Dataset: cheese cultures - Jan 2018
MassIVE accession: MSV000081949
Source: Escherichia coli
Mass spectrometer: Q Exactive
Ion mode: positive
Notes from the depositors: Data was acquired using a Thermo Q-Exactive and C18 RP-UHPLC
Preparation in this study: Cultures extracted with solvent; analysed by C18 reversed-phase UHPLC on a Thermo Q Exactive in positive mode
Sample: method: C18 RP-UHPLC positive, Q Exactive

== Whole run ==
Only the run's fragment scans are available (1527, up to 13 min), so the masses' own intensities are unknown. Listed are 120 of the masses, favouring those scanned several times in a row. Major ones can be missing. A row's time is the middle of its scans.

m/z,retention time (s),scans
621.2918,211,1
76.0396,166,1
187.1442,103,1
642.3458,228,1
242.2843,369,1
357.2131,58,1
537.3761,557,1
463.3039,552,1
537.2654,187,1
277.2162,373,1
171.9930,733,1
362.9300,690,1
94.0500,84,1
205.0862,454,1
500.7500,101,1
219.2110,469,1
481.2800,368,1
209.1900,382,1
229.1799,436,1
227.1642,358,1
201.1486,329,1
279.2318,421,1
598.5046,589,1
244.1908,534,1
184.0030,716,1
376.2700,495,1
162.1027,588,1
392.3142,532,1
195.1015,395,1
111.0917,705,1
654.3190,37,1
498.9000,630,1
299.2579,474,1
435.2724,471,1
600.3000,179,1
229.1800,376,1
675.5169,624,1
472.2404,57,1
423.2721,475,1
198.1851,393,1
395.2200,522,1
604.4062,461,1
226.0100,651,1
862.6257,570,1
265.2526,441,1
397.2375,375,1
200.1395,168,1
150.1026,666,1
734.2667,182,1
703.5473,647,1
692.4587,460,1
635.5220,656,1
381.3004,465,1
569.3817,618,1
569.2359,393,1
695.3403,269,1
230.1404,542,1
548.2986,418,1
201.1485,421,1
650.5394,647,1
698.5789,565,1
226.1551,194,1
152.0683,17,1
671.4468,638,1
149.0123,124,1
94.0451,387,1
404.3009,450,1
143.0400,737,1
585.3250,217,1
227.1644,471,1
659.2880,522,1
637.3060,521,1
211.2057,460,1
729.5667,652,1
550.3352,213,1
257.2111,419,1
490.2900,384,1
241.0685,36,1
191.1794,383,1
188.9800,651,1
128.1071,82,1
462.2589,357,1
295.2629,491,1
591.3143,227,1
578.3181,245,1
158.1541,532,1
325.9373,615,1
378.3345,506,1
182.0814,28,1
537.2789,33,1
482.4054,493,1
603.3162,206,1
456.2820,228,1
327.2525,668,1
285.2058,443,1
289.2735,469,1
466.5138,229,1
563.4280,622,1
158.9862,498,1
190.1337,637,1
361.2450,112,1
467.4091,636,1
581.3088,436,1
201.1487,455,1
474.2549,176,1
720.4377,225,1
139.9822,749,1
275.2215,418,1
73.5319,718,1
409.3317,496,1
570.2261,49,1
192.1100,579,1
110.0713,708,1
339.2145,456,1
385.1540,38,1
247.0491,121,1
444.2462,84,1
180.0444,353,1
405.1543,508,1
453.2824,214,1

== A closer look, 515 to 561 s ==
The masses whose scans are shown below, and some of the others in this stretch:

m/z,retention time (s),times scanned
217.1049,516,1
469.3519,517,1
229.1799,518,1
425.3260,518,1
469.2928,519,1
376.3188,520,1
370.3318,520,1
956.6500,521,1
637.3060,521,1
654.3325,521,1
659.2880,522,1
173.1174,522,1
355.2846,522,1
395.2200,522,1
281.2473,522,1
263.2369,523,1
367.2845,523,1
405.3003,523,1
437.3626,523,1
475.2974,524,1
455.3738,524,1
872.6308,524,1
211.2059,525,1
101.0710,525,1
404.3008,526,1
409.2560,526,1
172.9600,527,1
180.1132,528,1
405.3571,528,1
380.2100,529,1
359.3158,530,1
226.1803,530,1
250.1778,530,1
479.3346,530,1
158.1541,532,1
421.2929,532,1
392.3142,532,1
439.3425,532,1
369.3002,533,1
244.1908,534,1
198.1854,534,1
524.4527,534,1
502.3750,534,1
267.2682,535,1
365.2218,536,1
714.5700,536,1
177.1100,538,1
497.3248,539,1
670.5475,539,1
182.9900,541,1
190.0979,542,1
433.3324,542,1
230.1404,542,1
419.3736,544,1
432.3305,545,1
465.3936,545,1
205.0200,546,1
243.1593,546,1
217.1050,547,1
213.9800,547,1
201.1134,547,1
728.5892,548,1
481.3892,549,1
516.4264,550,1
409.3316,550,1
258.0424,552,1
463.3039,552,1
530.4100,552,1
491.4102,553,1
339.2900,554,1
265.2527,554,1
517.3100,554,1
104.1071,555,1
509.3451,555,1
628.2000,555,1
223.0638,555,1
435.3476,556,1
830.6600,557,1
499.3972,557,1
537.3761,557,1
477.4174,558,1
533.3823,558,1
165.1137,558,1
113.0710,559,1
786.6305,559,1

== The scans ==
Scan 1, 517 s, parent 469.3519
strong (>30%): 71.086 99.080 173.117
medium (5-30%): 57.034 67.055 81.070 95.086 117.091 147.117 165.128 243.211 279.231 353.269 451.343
Ion formula probably C27H49O6+.
Annotated peaks:
- 57.034: C3H5O+
- 67.055: C5H7+
- 71.086: C5H11+
- 81.070: C6H9+
- 95.086: C7H11+
- 99.080: C6H11O+
- 117.091: C6H13O2+
- 147.117: C11H15+
- 165.128: C11H17O+
- 173.117: C9H17O3+
- 243.211: C18H27+
- 279.231: C18H31O2+
- 353.269: C21H37O4+
- 451.343: C27H47O5+

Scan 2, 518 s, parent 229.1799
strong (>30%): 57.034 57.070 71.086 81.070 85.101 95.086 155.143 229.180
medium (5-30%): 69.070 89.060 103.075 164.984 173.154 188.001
Lipid MG 10:0 (C13H26O4, [M+H-H2O]+); chains and positions are not fixed.
Annotated peaks:
- 57.034: C3H5O+
- 57.070: C4H9+
- 69.070: C5H9+
- 71.086: C5H11+
- 81.070: C6H9+
- 85.101: C6H13+
- 95.086: C7H11+
- 103.075: C5H11O2+
- 155.143: C10H19O+
- 173.154: C10H21O2+
- 229.180: precursor

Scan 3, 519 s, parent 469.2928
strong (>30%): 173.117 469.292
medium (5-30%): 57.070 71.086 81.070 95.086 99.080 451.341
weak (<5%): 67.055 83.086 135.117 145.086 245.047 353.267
Ion formula probably C27H42NaO5+.
Annotated peaks:
- 57.070: C4H9+
- 67.055: C5H7+
- 71.086: C5H11+
- 81.070: C6H9+
- 83.086: C6H11+
- 95.086: C7H11+
- 99.080: C6H11O+
- 135.117: C10H15+
- 145.086: C7H13O3+
- 173.117: C9H17O3+
- 353.267: C19H38NaO4+
- 469.292: precursor

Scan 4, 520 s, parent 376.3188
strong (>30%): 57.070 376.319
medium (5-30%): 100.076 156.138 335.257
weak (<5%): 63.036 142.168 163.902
Ion formula probably C22H43NNaO2+. This ion alone may not settle the call.
Annotated peaks:
- 57.070: C4H9+
- 100.076: C5H10NO+
- 156.138: C9H18NO+
- 376.319: precursor

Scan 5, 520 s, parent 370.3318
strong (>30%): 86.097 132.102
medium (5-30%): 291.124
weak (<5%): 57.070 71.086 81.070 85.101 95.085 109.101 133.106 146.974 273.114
C22H44NO3+; most likely C22H43NO3 as [M+H]+. No structure assigned.
Annotated peaks:
- 86.097: C5H12N+
- 132.102: C6H14NO2+

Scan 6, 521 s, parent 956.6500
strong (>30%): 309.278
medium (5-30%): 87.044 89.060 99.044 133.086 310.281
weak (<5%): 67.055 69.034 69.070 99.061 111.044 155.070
Ion formula probably C48H94NO17+.
Annotated peaks:
- 87.044: C4H7O2+
- 89.060: C4H9O2+
- 99.044: C5H7O2+
- 133.086: C6H13O3+
- 155.070: C8H11O3+
- 309.278: C20H37O2+

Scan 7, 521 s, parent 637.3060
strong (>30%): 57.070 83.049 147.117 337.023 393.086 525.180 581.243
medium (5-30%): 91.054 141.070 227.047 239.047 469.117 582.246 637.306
Ion formula probably C33H51O8P2+.
Annotated peaks:
- 57.070: C4H9+
- 83.049: C5H7O+
- 91.054: C7H7+
- 141.070: C11H9+
- 147.117: C11H15+
- 227.047: C10H12O4P+
- 239.047: C11H12O4P+
- 337.023: C11H15O8P2+
- 393.086: C15H23O8P2+
- 469.117: C21H27O8P2+
- 525.180: C25H35O8P2+
- 581.243: C29H43O8P2+
- 637.306: precursor
Ranked candidates for C33H50O8P2 [M+H]+:
- CC(C)(C)c1ccc(OP2(=O)OCC3(CO2)COP(=O)(Oc2ccc(C(C)(C)C)cc2C(C)(C)C)OC3)c(C(C)(C)C)c1 0.49
- not listed 0.51

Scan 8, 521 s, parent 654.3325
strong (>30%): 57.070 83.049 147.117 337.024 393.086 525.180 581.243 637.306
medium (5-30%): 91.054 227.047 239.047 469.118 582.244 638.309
[M+NH4]+ of C33H50O8P2; best candidate, uncertain: CC(C)(C)c1ccc(OP2(=O)OCC3(CO2)COP(=O)(Oc2ccc(C(C)(C)C)cc2C(C)(C)C)OC3)c(C(C)(C)C)c1.
Annotated peaks:
- 57.070: C4H9+
- 83.049: C5H7O+
- 91.054: C7H7+
- 147.117: C11H15+
- 227.047: C10H12O4P+
- 239.047: C11H12O4P+
- 337.024: C11H15O8P2+
- 393.086: C15H23O8P2+
- 469.118: C21H27O8P2+
- 525.180: C25H35O8P2+
- 581.243: C29H43O8P2+
- 637.306: C33H51O8P2+
Ranked candidates for C33H50O8P2 [M+NH4]+:
- CC(C)(C)c1ccc(OP2(=O)OCC3(CO2)COP(=O)(Oc2ccc(C(C)(C)C)cc2C(C)(C)C)OC3)c(C(C)(C)C)c1 0.50
- not listed 0.50

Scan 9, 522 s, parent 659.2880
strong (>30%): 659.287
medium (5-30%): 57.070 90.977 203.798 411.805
Comes out with scan 8, and together they fit one molecule, C33H50O8P2, as [M+NH4]+ there and [M+Na]+ here. The ion is then C33H50NaO8P2+.

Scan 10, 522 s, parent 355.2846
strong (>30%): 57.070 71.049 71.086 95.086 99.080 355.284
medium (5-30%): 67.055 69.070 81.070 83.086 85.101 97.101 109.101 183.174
Composition C21H39O4+; not identified further.
Annotated peaks:
- 57.070: C4H9+
- 67.055: C5H7+
- 69.070: C5H9+
- 71.049: C4H7O+
- 71.086: C5H11+
- 81.070: C6H9+
- 83.086: C6H11+
- 85.101: C6H13+
- 95.086: C7H11+
- 97.101: C7H13+
- 99.080: C6H11O+
- 109.101: C8H13+
- 183.174: C12H23O+
- 355.284: precursor

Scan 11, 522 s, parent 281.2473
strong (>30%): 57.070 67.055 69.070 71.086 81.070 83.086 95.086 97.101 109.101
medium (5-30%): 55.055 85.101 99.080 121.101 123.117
Composition C18H33O2+; not identified further.
Annotated peaks:
- 55.055: C4H7+
- 57.070: C4H9+
- 67.055: C5H7+
- 69.070: C5H9+
- 71.086: C5H11+
- 81.070: C6H9+
- 83.086: C6H11+
- 85.101: C6H13+
- 95.086: C7H11+
- 97.101: C7H13+
- 99.080: C6H11O+
- 109.101: C8H13+
- 121.101: C9H13+
- 123.117: C9H15+

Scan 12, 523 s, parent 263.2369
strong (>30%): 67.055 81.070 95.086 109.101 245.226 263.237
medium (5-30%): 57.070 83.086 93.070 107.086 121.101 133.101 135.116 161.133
Composition C18H31O+; not identified further.
Annotated peaks:
- 57.070: C4H9+
- 67.055: C5H7+
- 81.070: C6H9+
- 83.086: C6H11+
- 93.070: C7H9+
- 95.086: C7H11+
- 107.086: C8H11+
- 109.101: C8H13+
- 121.101: C9H13+
- 133.101: C10H13+
- 135.116: C10H15+
- 161.133: C12H17+
- 245.226: C18H29+
- 263.237: precursor

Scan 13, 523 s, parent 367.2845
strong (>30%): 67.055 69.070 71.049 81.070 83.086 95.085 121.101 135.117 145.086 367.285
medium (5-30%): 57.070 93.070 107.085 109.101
Composition C22H39O4+; not identified further. Likely class: Glycerolipids.
Annotated peaks:
- 57.070: C4H9+
- 67.055: C5H7+
- 69.070: C5H9+
- 71.049: C4H7O+
- 81.070: C6H9+
- 83.086: C6H11+
- 93.070: C7H9+
- 95.085: C7H11+
- 107.085: C8H11+
- 109.101: C8H13+
- 121.101: C9H13+
- 135.117: C10H15+
- 145.086: C7H13O3+
- 367.285: precursor

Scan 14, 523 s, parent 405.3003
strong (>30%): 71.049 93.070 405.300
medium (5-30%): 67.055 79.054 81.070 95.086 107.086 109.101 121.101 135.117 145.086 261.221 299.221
Ion formula probably C25H41O4+.
Annotated peaks:
- 67.055: C5H7+
- 71.049: C4H7O+
- 79.054: C6H7+
- 81.070: C6H9+
- 93.070: C7H9+
- 95.086: C7H11+
- 107.086: C8H11+
- 109.101: C8H13+
- 121.101: C9H13+
- 135.117: C10H15+
- 145.086: C7H13O3+
- 261.221: C18H29O+
- 299.221: C17H31O4+
- 405.300: precursor

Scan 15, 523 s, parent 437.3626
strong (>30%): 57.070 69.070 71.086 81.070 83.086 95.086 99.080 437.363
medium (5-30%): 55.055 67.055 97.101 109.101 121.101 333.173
C27H49O4+; most likely C27H50O5 as [M+H-H2O]+. No structure assigned.
Annotated peaks:
- 55.055: C4H7+
- 57.070: C4H9+
- 67.055: C5H7+
- 69.070: C5H9+
- 71.086: C5H11+
- 81.070: C6H9+
- 83.086: C6H11+
- 95.086: C7H11+
- 97.101: C7H13+
- 99.080: C6H11O+
- 109.101: C8H13+
- 121.101: C9H13+
- 437.363: precursor

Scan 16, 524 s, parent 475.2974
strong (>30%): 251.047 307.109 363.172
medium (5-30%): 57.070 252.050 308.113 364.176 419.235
C28H44O4P+; most likely C28H43O4P as [M+H]+. No structure assigned. Likely class: Organic phosphoric acids and derivatives.
Annotated peaks:
- 57.070: C4H9+
- 251.047: C12H12O4P+
- 307.109: C16H20O4P+
- 363.172: C20H28O4P+
- 419.235: C24H36O4P+

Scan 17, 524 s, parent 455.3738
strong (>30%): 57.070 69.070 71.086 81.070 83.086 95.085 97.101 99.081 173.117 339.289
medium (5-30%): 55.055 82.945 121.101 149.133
Appears at about the same time as scan 15, and together they fit one molecule, C27H50O5, as [M+H-H2O]+ there and [M+H]+ here. The ion is then C27H51O5+.
Annotated peaks:
- 55.055: C4H7+
- 57.070: C4H9+
- 69.070: C5H9+
- 71.086: C5H11+
- 81.070: C6H9+
- 83.086: C6H11+
- 95.085: C7H11+
- 97.101: C7H13+
- 99.081: C6H11O+
- 121.101: C9H13+
- 149.133: C11H17+
- 173.117: C9H17O3+
- 339.289: C21H39O3+

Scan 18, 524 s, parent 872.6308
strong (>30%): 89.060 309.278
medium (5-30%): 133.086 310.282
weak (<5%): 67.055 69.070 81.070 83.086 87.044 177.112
C44H90NO15+; most likely C44H86O15 as [M+NH4]+. No structure assigned.
Annotated peaks:
- 87.044: C4H7O2+
- 89.060: C4H9O2+
- 133.086: C6H13O3+
- 177.112: C8H17O4+
- 309.278: C20H37O2+
Ranked candidates for C44H86O15 [M+NH4]+:
- CCCCCCCCC=CCCCCCCCC(=O)OCCOCCOCCOCCOCCOCCOCCOCCOCCOCCOCCOCCOCCO (in silico) 0.20
- not listed 0.80

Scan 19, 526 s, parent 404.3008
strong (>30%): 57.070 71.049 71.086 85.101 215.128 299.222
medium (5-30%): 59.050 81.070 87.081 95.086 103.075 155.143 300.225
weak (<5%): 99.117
C21H42NO6+; most likely C21H38O6 as [M+NH4]+. No structure assigned. Likely class: Glycerolipids.
Annotated peaks:
- 57.070: C4H9+
- 59.050: C3H7O+
- 71.049: C4H7O+
- 71.086: C5H11+
- 81.070: C6H9+
- 85.101: C6H13+
- 87.081: C5H11O+
- 95.086: C7H11+
- 99.117: C7H15+
- 103.075: C5H11O2+
- 155.143: C10H19O+
- 215.128: C11H19O4+
- 299.222: C17H31O4+

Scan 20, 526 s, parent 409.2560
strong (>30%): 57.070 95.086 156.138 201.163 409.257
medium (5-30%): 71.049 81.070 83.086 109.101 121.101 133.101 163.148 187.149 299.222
Elutes with scan 19, and the two masses fit one molecule, C21H38O6, as [M+NH4]+ there and [M+Na]+ here. The ion is then C21H38NaO6+.
Annotated peaks:
- 57.070: C4H9+
- 71.049: C4H7O+
- 81.070: C6H9+
- 83.086: C6H11+
- 95.086: C7H11+
- 109.101: C8H13+
- 121.101: C9H13+
- 133.101: C10H13+
- 163.148: C12H19+
- 187.149: C14H19+
- 201.163: C15H21+
- 299.222: C17H31O4+
- 409.257: precursor

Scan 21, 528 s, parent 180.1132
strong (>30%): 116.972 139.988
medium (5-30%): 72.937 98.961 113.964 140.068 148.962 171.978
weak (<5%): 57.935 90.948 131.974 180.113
Ion formula probably C9H14N3O+. This ion alone may not settle the call. Much of the strong signal is not assigned to this ion.

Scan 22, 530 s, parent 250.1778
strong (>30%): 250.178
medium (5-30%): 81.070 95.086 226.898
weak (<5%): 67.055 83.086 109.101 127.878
Composition C13H25NNaO2+; not identified further. This ion alone may not settle the call.
Annotated peaks:
- 67.055: C5H7+
- 81.070: C6H9+
- 83.086: C6H11+
- 95.086: C7H11+
- 109.101: C8H13+
- 250.178: precursor

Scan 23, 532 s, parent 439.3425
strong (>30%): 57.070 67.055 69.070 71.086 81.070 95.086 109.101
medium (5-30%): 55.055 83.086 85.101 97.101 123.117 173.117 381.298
Ion formula probably C26H47O5+.
Annotated peaks:
- 55.055: C4H7+
- 57.070: C4H9+
- 67.055: C5H7+
- 69.070: C5H9+
- 71.086: C5H11+
- 81.070: C6H9+
- 83.086: C6H11+
- 85.101: C6H13+
- 95.086: C7H11+
- 97.101: C7H13+
- 109.101: C8H13+
- 123.117: C9H15+
- 173.117: C9H17O3+

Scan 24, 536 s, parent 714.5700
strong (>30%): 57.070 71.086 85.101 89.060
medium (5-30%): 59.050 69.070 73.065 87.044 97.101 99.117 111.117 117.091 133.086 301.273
C37H80NO11+; most likely C37H76O11 as [M+NH4]+. No structure assigned.
Annotated peaks:
- 57.070: C4H9+
- 59.050: C3H7O+
- 69.070: C5H9+
- 71.086: C5H11+
- 73.065: C4H9O+
- 85.101: C6H13+
- 87.044: C4H7O2+
- 97.101: C7H13+
- 99.117: C7H15+
- 111.117: C8H15+
- 117.091: C6H13O2+
- 301.273: C18H37O3+

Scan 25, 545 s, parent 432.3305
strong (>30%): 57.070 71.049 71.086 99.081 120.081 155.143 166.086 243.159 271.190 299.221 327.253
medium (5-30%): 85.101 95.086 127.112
Composition C23H46NO6+; not identified further.
Annotated peaks:
- 57.070: C4H9+
- 71.049: C4H7O+
- 71.086: C5H11+
- 85.101: C6H13+
- 95.086: C7H11+
- 99.081: C6H11O+
- 127.112: C8H15O+
- 155.143: C10H19O+
- 166.086: C9H12NO2+
- 243.159: C13H23O4+
- 271.190: C15H27O4+
- 299.221: C17H31O4+
- 327.253: C19H35O4+

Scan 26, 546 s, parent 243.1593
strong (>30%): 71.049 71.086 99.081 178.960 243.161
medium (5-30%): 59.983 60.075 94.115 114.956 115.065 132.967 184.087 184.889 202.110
Formula candidates: C13H23O4+ 0.54. The first would be C13H22O4 as [M+H]+. If C13H23O4+: fragments: 99.081 C6H11O+, 71.086 C5H11+, 71.049 C4H7O+. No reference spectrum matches.

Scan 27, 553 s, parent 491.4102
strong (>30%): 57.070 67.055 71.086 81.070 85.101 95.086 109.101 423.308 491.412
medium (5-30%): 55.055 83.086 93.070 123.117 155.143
Composition C31H55O4+; not identified further.
Annotated peaks:
- 55.055: C4H7+
- 57.070: C4H9+
- 67.055: C5H7+
- 71.086: C5H11+
- 81.070: C6H9+
- 83.086: C6H11+
- 85.101: C6H13+
- 93.070: C7H9+
- 95.086: C7H11+
- 109.101: C8H13+
- 123.117: C9H15+
- 155.143: C10H19O+
- 491.412: precursor

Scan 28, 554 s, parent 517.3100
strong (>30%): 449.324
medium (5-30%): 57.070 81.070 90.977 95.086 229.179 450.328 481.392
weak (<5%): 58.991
Small ions: 95.086 C7H11+, 81.070 C6H9+, 57.070 C4H9+. No confident formula. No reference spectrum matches.

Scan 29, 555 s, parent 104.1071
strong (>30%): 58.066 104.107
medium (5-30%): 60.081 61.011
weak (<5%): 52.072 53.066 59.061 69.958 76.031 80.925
Composition C5H14NO+; not identified further. Possibly formed in the source.
Annotated peaks:
- 58.066: C3H8N+
- 60.081: C3H10N+
- 104.107: precursor

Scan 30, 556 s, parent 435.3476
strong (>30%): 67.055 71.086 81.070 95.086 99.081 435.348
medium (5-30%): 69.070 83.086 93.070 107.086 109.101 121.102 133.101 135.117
Composition C27H47O4+; not identified further.
Annotated peaks:
- 67.055: C5H7+
- 69.070: C5H9+
- 71.086: C5H11+
- 81.070: C6H9+
- 83.086: C6H11+
- 93.070: C7H9+
- 95.086: C7H11+
- 99.081: C6H11O+
- 107.086: C8H11+
- 109.101: C8H13+
- 121.102: C9H13+
- 133.101: C10H13+
- 135.117: C10H15+
- 435.348: precursor

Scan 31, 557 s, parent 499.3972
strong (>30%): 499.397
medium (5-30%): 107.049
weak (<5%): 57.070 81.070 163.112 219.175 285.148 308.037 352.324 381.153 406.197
C27H56NaO6+; most likely C27H56O6 as [M+Na]+. No structure assigned. This ion alone may not settle the call.
Annotated peaks:
- 57.070: C4H9+
- 81.070: C6H9+
- 107.049: C7H7O+
- 163.112: C11H15O+
- 499.397: precursor

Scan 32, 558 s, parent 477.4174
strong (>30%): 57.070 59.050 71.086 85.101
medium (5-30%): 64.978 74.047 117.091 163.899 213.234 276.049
C27H57O6+; most likely C27H56O6 as [M+H]+. No structure assigned.
Annotated peaks:
- 57.070: C4H9+
- 59.050: C3H7O+
- 71.086: C5H11+
- 85.101: C6H13+
- 117.091: C6H13O2+
Ranked candidates for C27H56O6 [M+H]+:
- CCCCCCCCCCCCOCC(C)OCC(C)OCC(C)OCC(C)OCC(C)O (in silico) 0.16
- CCCCCCCCCCCCOC(C)COC(C)COC(C)COC(C)COC(C)CO 0.16
- not listed 0.68

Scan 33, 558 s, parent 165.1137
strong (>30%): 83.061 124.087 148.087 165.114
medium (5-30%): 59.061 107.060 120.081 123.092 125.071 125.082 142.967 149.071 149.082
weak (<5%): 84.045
Composition C8H13N4+; not identified further.
Annotated peaks:
- 59.061: C2H7N2+
- 83.061: C4H7N2+
- 107.060: C6H7N2+
- 123.092: C7H11N2+
- 124.087: C6H10N3+
- 125.082: C5H9N4+
- 148.087: C8H10N3+
- 149.082: C7H9N4+
- 165.114: precursor

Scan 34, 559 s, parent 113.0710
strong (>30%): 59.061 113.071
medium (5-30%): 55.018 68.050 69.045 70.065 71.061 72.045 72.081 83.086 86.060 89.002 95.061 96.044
C5H9N2O+; most likely C5H8N2O as [M+H]+. No structure assigned.
Annotated peaks:
- 55.018: C3H3O+
- 59.061: C2H7N2+
- 68.050: C4H6N+
- 69.045: C3H5N2+
- 70.065: C4H8N+
- 71.061: C3H7N2+
- 72.045: C3H6NO+
- 86.060: C4H8NO+
- 95.061: C5H7N2+
- 96.044: C5H6NO+
- 113.071: precursor
Ranked candidates for C5H8N2O [M+H]+:
- 2-methyl-4,5-dihydro-1H-pyrimidin-6-one, CC1=NCCC(=O)N1 0.09
- N-(1-aminoethylidene)prop-2-enamide, C=CC(=O)N=C(C)N 0.04
- 6-Methyl-2,3,4,5-tetrahydropyridazin-3-one, CC1=NNC(=O)CC1 0.04
- not listed 0.83

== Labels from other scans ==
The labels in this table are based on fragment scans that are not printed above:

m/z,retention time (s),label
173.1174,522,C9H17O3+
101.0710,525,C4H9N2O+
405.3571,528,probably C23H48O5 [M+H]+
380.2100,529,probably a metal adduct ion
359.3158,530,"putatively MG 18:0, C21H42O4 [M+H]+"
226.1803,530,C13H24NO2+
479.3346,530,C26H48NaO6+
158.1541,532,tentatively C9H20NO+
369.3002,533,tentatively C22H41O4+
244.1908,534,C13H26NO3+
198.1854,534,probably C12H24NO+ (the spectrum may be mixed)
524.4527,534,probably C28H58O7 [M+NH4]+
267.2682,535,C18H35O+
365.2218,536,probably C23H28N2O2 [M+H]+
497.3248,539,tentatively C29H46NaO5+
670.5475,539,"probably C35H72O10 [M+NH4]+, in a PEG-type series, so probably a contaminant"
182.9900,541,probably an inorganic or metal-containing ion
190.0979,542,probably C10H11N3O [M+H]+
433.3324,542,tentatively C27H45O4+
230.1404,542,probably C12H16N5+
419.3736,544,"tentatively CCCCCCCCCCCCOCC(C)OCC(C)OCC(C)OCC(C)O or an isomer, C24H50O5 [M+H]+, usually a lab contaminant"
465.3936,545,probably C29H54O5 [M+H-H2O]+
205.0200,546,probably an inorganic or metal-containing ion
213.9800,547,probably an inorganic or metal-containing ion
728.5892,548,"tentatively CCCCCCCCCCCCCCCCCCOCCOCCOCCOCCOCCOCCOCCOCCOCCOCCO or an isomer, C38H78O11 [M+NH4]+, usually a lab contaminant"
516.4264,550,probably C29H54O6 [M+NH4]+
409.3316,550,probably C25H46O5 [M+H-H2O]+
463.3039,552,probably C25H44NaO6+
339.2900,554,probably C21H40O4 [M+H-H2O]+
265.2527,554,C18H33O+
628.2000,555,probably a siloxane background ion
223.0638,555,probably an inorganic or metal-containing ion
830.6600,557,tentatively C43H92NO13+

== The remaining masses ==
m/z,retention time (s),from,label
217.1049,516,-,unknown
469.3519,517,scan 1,tentatively C27H49O6+
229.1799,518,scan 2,"MG 10:0, C13H26O4 [M+H-H2O]+"
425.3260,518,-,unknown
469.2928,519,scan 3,tentatively C27H42NaO5+
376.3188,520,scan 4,tentatively C22H43NNaO2+
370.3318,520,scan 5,probably C22H43NO3 [M+H]+
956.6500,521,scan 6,tentatively C48H94NO17+
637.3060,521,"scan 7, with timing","probably [M+H]+ of the molecule that gives 654.3325 (C33H50O8P2), usually a lab contaminant"
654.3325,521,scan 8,"tentatively CC(C)(C)c1ccc(OP2(=O)OCC3(CO2)COP(=O)(Oc2ccc(C(C)(C)C)cc2C(C)(C)C)OC3)c(C(C)(C)C)c1, C33H50O8P2 [M+NH4]+, usually a lab contaminant"
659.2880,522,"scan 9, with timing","probably [M+Na]+ of the molecule that gives 654.3325 (C33H50O8P2), usually a lab contaminant"
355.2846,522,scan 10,C21H39O4+
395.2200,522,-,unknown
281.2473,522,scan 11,C18H33O2+
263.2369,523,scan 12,C18H31O+
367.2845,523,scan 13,C22H39O4+
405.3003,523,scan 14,tentatively C25H41O4+
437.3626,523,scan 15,probably C27H50O5 [M+H-H2O]+
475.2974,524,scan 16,probably C28H43O4P [M+H]+
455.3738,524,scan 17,tentatively C27H51O5+
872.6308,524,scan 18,probably C44H86O15 [M+NH4]+
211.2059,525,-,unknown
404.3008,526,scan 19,probably C21H38O6 [M+NH4]+
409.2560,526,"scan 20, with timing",probably [M+Na]+ of the molecule that gives 404.3008 (C21H38O6)
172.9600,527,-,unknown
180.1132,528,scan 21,tentatively C9H14N3O+ (the spectrum may be mixed)
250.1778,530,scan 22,probably C13H25NNaO2+
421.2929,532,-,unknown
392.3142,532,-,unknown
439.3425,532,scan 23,tentatively C26H47O5+
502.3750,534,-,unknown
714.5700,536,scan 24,probably C37H76O11 [M+NH4]+
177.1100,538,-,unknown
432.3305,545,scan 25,C23H46NO6+
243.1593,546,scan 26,unknown
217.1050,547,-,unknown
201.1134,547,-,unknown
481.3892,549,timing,probably [M+H-H2O]+ of the molecule that gives 516.4264 (C29H54O6)
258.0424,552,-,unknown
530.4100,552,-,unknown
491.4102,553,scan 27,C31H55O4+
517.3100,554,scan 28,unknown
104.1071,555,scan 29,C5H14NO+
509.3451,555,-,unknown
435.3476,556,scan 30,C27H47O4+
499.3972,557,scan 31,probably C27H56O6 [M+Na]+
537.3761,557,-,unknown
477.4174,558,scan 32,probably C27H56O6 [M+H]+
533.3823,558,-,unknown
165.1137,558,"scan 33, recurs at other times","C8H13N4+ (perhaps background, or a peak's tail)"
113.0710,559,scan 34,probably C5H8N2O [M+H]+
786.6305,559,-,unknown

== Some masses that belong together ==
- At 521 s, 3 masses probably come from one molecule, tentatively CC(C)(C)c1ccc(OP2(=O)OCC3(CO2)COP(=O)(Oc2ccc(C(C)(C)C)cc2C(C)(C)C)OC3)c(C(C)(C)C)c1 (C33H50O8P2), usually a lab contaminant: 654.3325 [M+NH4]+, 637.3060 [M+H]+ and 659.2880 [M+Na]+.
- At 526 s, 2 masses probably come from one molecule, C21H38O6: 404.3008 [M+NH4]+ and 409.2560 [M+Na]+.
- At 550 s, 2 masses probably come from one molecule, C29H54O6: 516.4264 [M+NH4]+ and 481.3892 [M+H-H2O]+.